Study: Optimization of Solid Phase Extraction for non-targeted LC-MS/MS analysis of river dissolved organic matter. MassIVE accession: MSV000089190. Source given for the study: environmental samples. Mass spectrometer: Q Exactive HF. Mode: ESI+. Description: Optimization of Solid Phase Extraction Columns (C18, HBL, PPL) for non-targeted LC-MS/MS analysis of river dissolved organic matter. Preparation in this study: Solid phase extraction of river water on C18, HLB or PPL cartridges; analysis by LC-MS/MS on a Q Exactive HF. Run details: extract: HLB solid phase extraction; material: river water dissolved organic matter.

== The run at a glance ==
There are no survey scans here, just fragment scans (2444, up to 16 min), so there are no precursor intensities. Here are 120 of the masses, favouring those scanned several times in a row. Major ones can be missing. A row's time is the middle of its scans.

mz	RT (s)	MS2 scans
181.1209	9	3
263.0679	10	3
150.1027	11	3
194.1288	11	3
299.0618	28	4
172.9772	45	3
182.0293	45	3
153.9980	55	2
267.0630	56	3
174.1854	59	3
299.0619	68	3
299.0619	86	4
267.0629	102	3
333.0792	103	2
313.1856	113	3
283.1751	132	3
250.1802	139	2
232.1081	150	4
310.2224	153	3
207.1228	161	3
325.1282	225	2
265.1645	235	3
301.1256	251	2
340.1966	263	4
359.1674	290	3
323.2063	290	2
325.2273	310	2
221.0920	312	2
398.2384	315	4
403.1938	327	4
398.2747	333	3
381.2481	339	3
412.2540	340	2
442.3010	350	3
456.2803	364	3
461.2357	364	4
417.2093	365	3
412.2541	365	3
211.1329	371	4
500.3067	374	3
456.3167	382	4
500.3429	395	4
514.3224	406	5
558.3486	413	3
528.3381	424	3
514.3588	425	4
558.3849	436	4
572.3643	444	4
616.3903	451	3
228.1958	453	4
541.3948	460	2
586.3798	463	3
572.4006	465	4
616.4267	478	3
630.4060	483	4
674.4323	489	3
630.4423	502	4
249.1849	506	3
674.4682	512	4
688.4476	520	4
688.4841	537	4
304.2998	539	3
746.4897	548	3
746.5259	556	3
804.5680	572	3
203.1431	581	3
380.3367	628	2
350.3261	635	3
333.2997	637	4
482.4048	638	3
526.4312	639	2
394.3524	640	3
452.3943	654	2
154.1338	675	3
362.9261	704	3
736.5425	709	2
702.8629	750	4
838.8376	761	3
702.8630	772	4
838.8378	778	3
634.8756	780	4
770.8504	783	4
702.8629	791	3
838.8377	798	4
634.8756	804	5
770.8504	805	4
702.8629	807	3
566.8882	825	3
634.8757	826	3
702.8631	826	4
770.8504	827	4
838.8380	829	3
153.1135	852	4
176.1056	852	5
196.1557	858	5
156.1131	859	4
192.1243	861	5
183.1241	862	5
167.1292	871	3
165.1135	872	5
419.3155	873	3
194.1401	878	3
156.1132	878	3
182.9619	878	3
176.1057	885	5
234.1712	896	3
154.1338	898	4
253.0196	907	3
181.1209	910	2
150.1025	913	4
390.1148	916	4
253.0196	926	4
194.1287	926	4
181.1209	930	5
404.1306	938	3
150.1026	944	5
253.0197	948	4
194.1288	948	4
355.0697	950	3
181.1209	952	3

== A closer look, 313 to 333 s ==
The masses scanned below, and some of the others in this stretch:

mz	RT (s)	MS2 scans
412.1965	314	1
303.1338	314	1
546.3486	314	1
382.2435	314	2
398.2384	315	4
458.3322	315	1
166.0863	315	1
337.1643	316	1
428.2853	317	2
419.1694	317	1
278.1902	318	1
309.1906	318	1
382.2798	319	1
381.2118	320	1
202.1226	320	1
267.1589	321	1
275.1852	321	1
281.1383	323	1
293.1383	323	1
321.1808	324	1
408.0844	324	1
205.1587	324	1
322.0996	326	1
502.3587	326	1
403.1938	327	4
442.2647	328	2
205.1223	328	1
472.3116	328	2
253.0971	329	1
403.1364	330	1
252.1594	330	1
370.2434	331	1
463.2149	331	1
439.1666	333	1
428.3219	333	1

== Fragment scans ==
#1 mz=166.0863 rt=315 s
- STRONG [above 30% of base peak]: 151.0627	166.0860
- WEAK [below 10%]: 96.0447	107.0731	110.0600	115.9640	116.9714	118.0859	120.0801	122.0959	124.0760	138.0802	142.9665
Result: Likely 4-(Dimethylamino)benzoic acid, CN(C)c1ccc(C(=O)O)cc1 (C9H11NO2, [M+H]+). Confidence 0.72.
Possible structures for C9H11NO2 [M+H]+ (probability): 0.72 4-(Dimethylamino)benzoic acid, CN(C)c1ccc(C(=O)O)cc1; 0.11 3-(dimethylamino)benzoic acid, CN(C)c1cccc(C(=O)O)c1; 0.17 other
Assigned peaks: 96.0447 = C5H6NO+ (C4H6O lost); 110.0600 = C6H8NO+ (C3H4O lost); 151.0627 = C8H9NO2+•; 166.0860 = precursor

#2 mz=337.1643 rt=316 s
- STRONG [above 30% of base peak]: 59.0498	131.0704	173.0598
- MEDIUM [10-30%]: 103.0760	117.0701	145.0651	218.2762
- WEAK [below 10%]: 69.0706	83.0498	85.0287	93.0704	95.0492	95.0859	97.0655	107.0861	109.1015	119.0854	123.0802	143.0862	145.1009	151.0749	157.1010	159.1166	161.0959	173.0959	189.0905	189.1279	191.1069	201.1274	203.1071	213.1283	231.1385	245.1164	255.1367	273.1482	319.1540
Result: C18H25O6+; most likely C18H24O6 as [M+H]+. No structure assigned. Confidence 0.81.
Assigned peaks: 59.0498 = C3H7O+; 69.0706 = C5H9+; 83.0498 = C5H7O+; 85.0287 = C4H5O2+; 93.0704 = C7H9+; 95.0492 = C6H7O+; 95.0859 = C7H11+; 97.0655 = C6H9O+; 103.0760 = C5H11O2+; 107.0861 = C8H11+; 109.1015 = C8H13+; 117.0701 = C9H9+; 119.0854 = C9H11+; 123.0802 = C8H11O+; 131.0704 = C6H11O3+; 143.0862 = C11H11+; 145.0651 = C10H9O+; 145.1009 = C11H13+; 151.0749 = C9H11O2+; 157.1010 = C12H13+; 159.1166 = C12H15+; 161.0959 = C11H13O+; 173.0598 = C11H9O2+; 173.0959 = C12H13O+; 189.0905 = C12H13O2+; 189.1279 = C13H17O+; 191.1069 = C12H15O2+; 201.1274 = C14H17O+; 203.1071 = C13H15O2+; 213.1283 = C15H17O+; 231.1385 = C15H19O2+; 273.1482 = C17H21O3+ (CH2O2 + H2O lost); 319.1540 = C18H23O5+ (H2O lost)

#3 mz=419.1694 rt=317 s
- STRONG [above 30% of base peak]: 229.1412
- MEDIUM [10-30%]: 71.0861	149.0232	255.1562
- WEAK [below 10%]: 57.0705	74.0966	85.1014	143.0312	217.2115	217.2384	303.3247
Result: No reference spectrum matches. Formula: undetermined. Small ions: 149.0232 C8H5O3+, 85.1014 C6H13+. Possible markers: 149.0232 (phthalate).

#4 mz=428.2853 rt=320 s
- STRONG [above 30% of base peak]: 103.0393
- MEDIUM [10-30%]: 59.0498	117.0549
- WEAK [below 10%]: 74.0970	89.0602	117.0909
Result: C19H42NO9+; most likely C19H38O9 as [M+NH4]+. No structure assigned. Confidence 0.95. Likely class: Carboxylic acids and derivatives.
Assigned peaks: 59.0498 = C3H7O+; 89.0602 = C4H9O2+; 103.0393 = C4H7O3+; 117.0549 = C5H9O3+; 117.0909 = C6H13O2+

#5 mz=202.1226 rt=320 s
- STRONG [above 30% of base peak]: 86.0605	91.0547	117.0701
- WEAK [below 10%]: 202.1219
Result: C13H16NO+; most likely C13H15NO as [M+H]+. No structure assigned. Confidence 0.80.
Assigned peaks: 86.0605 = C4H8NO+; 91.0547 = C7H7+; 117.0701 = C9H9+ (C4H7NO lost); 202.1219 = precursor

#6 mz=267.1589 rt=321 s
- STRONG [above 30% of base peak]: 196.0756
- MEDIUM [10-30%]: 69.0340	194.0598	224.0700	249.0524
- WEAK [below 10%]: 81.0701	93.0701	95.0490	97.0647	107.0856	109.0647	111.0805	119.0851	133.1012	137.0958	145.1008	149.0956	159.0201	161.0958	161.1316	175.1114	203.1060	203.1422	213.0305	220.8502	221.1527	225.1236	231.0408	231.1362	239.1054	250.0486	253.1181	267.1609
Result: C15H23O4+; most likely C15H22O4 as [M+H]+. No structure assigned. Some main peaks are unassigned, so the spectrum may be mixed.

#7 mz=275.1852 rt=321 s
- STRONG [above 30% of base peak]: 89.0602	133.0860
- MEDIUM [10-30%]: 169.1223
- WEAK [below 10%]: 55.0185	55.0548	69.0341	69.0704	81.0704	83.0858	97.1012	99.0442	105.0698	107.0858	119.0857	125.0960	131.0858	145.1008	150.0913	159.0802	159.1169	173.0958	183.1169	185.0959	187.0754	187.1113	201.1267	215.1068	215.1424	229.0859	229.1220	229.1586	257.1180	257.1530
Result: Ion formula C14H27O5+; adduct and structure open. Confidence 0.94.
Assigned peaks: 55.0185 = C3H3O+; 55.0548 = C4H7+; 69.0704 = C5H9+; 81.0704 = C6H9+; 83.0858 = C6H11+; 89.0602 = C4H9O2+; 97.1012 = C7H13+; 99.0442 = C5H7O2+; 107.0858 = C8H11+; 119.0857 = C9H11+; 125.0960 = C8H13O+; 131.0858 = C10H11+; 133.0860 = C6H13O3+; 145.1008 = C11H13+; 159.0802 = C11H11O+; 159.1169 = C12H15+; 169.1223 = C10H17O2+; 173.0958 = C12H13O+; 187.1113 = C13H15O+

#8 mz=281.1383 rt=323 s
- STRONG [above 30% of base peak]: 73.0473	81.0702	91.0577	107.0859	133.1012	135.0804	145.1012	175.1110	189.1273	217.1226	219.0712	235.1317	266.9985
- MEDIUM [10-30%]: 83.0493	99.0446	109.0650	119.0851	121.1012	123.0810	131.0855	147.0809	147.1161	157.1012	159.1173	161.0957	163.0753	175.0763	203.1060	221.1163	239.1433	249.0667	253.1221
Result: Ion formula C15H21O5+; adduct and structure open. Confidence 0.99.
Assigned peaks: 81.0702 = C6H9+; 83.0493 = C5H7O+; 99.0446 = C5H7O2+; 107.0859 = C8H11+; 109.0650 = C7H9O+; 119.0851 = C9H11+; 121.1012 = C9H13+; 123.0810 = C8H11O+; 131.0855 = C10H11+; 133.1012 = C10H13+; 135.0804 = C9H11O+; 145.1012 = C11H13+; 147.0809 = C10H11O+; 147.1161 = C11H15+; 157.1012 = C12H13+; 159.1173 = C12H15+; 161.0957 = C11H13O+; 163.0753 = C10H11O2+; 175.0763 = C11H11O2+; 175.1110 = C12H15O+; 189.1273 = C13H17O+ (C2H4O4 lost); 203.1060 = C13H15O2+ (C2H6O3 lost); 217.1226 = C14H17O2+ (CH2O2 + H2O lost)

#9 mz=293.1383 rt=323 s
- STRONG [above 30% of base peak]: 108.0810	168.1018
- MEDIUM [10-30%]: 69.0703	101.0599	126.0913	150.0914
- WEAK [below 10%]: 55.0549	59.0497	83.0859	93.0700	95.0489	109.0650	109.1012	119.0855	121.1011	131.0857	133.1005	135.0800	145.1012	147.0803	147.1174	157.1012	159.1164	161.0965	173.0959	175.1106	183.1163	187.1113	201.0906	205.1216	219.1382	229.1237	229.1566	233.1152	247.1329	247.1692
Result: Best ion formula, uncertain: C16H21O5+. Some main peaks are unassigned, so the spectrum may be mixed.

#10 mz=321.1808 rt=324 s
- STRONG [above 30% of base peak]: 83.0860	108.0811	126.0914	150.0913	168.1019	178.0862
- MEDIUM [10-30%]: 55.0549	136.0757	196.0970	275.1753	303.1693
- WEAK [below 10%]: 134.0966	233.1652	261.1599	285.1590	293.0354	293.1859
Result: C17H25N2O4+; most likely C17H24N2O4 as [M+H]+. No structure assigned. Confidence 0.92.
Assigned peaks: 55.0549 = C4H7+; 83.0860 = C6H11+; 108.0811 = C7H10N+; 126.0914 = C7H12NO+; 134.0966 = C9H12N+; 136.0757 = C8H10NO+; 150.0913 = C9H12NO+; 168.1019 = C9H14NO2+; 178.0862 = C10H12NO2+; 196.0970 = C10H14NO3+; 233.1652 = C14H21N2O+ (C3H4O3 lost); 261.1599 = C15H21N2O2+ (C2H4O2 lost); 275.1753 = C16H23N2O2+ (CH2O2 lost); 293.1859 = C16H25N2O3+ (CO lost)

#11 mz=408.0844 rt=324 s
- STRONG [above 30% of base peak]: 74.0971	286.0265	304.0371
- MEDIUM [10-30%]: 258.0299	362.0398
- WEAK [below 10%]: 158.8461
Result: C19H19ClNO7+; most likely C19H18ClNO7 as [M+H]+. No structure assigned. Confidence 0.99.
Possible structures for C19H18ClNO7 [M+H]+ (probability): 0.48 CCOC(=O)c1c(COCC(=O)O)nc(C)c(C(=O)O)c1-c1ccccc1Cl; 0.03 CCOC(=O)c1c(C)nc(CO)c(C(=O)OCC(=O)O)c1-c1ccccc1Cl (in silico); 0.49 other
Assigned peaks: 74.0971 = C4H12N+; 258.0299 = C11H11ClO5+•; 286.0265 = C15H9ClNO3+; 304.0371 = C15H11ClNO4+

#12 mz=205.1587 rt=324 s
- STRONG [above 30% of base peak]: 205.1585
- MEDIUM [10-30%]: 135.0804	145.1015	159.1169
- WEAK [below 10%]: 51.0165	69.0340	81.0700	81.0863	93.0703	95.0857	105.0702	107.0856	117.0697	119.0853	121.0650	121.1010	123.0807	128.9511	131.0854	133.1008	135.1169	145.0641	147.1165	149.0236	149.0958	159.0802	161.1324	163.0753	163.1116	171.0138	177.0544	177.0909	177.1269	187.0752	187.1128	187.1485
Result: Ion formula C14H21O+; adduct and structure open. Confidence 1.00.
Assigned peaks: 69.0340 = C4H5O+; 81.0700 = C6H9+; 93.0703 = C7H9+; 95.0857 = C7H11+; 105.0702 = C8H9+; 107.0856 = C8H11+ (C6H10O lost); 117.0697 = C9H9+ (C5H12O lost); 119.0853 = C9H11+ (C5H10O lost); 121.0650 = C8H9O+ (C6H12 lost); 121.1010 = C9H13+ (C5H8O lost); 123.0807 = C8H11O+ (C6H10 lost); 131.0854 = C10H11+ (C4H10O lost); 133.1008 = C10H13+ (C4H8O lost); 135.0804 = C9H11O+ (C5H10 lost); 135.1169 = C10H15+ (C4H6O lost); 145.1015 = C11H13+ (C3H8O lost); 147.1165 = C11H15+ (C3H6O lost); 149.0958 = C10H13O+ (C4H8 lost); 159.1169 = C12H15+ (C2H6O lost); 161.1324 = C12H17+ (C2H4O lost); 163.1116 = C11H15O+ (C3H6 lost); 177.1269 = C12H17O+ (C2H4 lost); 187.1485 = C14H19+ (H2O lost); 205.1585 = precursor

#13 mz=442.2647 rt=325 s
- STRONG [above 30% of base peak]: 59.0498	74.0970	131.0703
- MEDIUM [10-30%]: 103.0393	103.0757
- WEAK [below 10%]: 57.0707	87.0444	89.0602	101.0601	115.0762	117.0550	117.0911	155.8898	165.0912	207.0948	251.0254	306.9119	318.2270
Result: Ion formula C19H40NO10+; adduct and structure open. Confidence 0.95.
Assigned peaks: 57.0707 = C4H9+; 59.0498 = C3H7O+; 87.0444 = C4H7O2+; 103.0393 = C4H7O3+; 103.0757 = C5H11O2+; 117.0550 = C5H9O3+; 131.0703 = C6H11O3+; 165.0912 = C10H13O2+

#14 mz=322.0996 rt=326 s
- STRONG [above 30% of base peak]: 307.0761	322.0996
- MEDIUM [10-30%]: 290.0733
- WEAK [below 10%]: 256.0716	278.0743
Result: C15H14F2N3O3+; most likely C15H13F2N3O3 as [M+H]+. No structure assigned. Confidence 0.90.
Assigned peaks: 256.0716 = C13H10N3O3+ (C2H4F2 lost); 290.0733 = C14H10F2N3O2+ (CH4O lost); 307.0761 = C14H11F2N3O3+•; 322.0996 = precursor

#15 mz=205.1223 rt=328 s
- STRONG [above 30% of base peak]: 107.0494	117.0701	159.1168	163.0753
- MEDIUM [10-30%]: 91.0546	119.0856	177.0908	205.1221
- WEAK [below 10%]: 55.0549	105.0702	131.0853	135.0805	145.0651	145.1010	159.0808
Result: [M+H-H2O]+ of C13H18O3: 2-Hydroxyibuprofen, CC(C(=O)O)c1ccc(CC(C)(C)O)cc1. Confidence 0.93.
Possible structures for C13H18O3 [M+H-H2O]+ (probability): 0.93 2-Hydroxyibuprofen, CC(C(=O)O)c1ccc(CC(C)(C)O)cc1; 0.03 1-Hydroxyibuprofen, CC(C(=O)O)c1ccc(C(O)C(C)C)cc1; 0.04 other
Assigned peaks: 55.0549 = C4H7+; 91.0546 = C7H7+ benzyl/tropylium; 105.0702 = C8H9+; 107.0494 = C7H7O+ (C6H10O lost); 117.0701 = C9H9+ (C4H8O2 lost); 119.0856 = C9H11+ (C4H6O2 lost); 131.0853 = C10H11+ (C3H6O2 lost); 145.1010 = C11H13+ (C2H4O2 lost); 159.1168 = C12H15+ (CH2O2 lost); 163.0753 = C10H11O2+ (C3H6 lost); 177.0908 = C11H13O2+ (C2H4 lost); 205.1221 = precursor

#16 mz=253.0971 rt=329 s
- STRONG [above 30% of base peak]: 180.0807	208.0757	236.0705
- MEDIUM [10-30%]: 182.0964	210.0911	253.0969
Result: C15H13N2O2+; most likely C15H12N2O2 as [M+H]+. No structure assigned. Confidence 0.99.
Assigned peaks: 180.0807 = C13H10N+ (C2H3NO2 lost); 182.0964 = C13H12N+ (C2HNO2 lost); 208.0757 = C14H10NO+ (CH3NO lost); 210.0911 = C14H12NO+ (HNCO lost); 236.0705 = C15H10NO2+ (NH3 lost); 253.0969 = precursor

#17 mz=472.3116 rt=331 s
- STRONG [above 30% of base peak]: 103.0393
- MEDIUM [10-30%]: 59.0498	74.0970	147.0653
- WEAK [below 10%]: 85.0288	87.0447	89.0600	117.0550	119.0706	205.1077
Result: C21H46NO10+; most likely C21H42O10 as [M+NH4]+. No structure assigned. Confidence 0.97.
Assigned peaks: 59.0498 = C3H7O+; 85.0288 = C4H5O2+; 87.0447 = C4H7O2+; 103.0393 = C4H7O3+; 119.0706 = C5H11O3+; 147.0653 = C6H11O4+

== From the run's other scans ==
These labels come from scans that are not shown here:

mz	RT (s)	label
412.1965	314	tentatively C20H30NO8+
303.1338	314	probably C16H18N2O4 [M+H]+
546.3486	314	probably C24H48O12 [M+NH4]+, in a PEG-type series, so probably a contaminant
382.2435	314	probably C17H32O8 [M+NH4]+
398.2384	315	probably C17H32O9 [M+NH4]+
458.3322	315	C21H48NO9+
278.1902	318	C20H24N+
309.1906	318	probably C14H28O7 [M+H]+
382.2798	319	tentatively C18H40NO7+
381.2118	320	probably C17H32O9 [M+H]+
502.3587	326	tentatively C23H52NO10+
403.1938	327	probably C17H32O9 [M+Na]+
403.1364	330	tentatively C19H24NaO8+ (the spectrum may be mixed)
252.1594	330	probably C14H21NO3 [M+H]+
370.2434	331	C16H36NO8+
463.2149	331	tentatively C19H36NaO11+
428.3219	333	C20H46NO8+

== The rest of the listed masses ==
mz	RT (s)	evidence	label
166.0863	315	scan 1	likely 4-(Dimethylamino)benzoic acid, C9H11NO2 [M+H]+
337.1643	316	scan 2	probably C18H24O6 [M+H]+
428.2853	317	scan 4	probably C19H38O9 [M+NH4]+, in a PEG-type series, so probably a contaminant
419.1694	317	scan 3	unlabelled
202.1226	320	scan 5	probably C13H15NO [M+H]+
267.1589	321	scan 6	probably C15H22O4 [M+H]+ (the spectrum may be mixed)
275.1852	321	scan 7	C14H27O5+
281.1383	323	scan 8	C15H21O5+
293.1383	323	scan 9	tentatively C16H21O5+ (the spectrum may be mixed)
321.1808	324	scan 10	probably C17H24N2O4 [M+H]+
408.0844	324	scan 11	probably C19H18ClNO7 [M+H]+
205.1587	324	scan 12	C14H21O+
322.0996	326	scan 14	probably C15H13F2N3O3 [M+H]+
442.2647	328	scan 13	C19H40NO10+
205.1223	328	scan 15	2-Hydroxyibuprofen, C13H18O3 [M+H-H2O]+
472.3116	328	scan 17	probably C21H42O10 [M+NH4]+, in a PEG-type series, so probably a contaminant
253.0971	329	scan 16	probably C15H12N2O2 [M+H]+
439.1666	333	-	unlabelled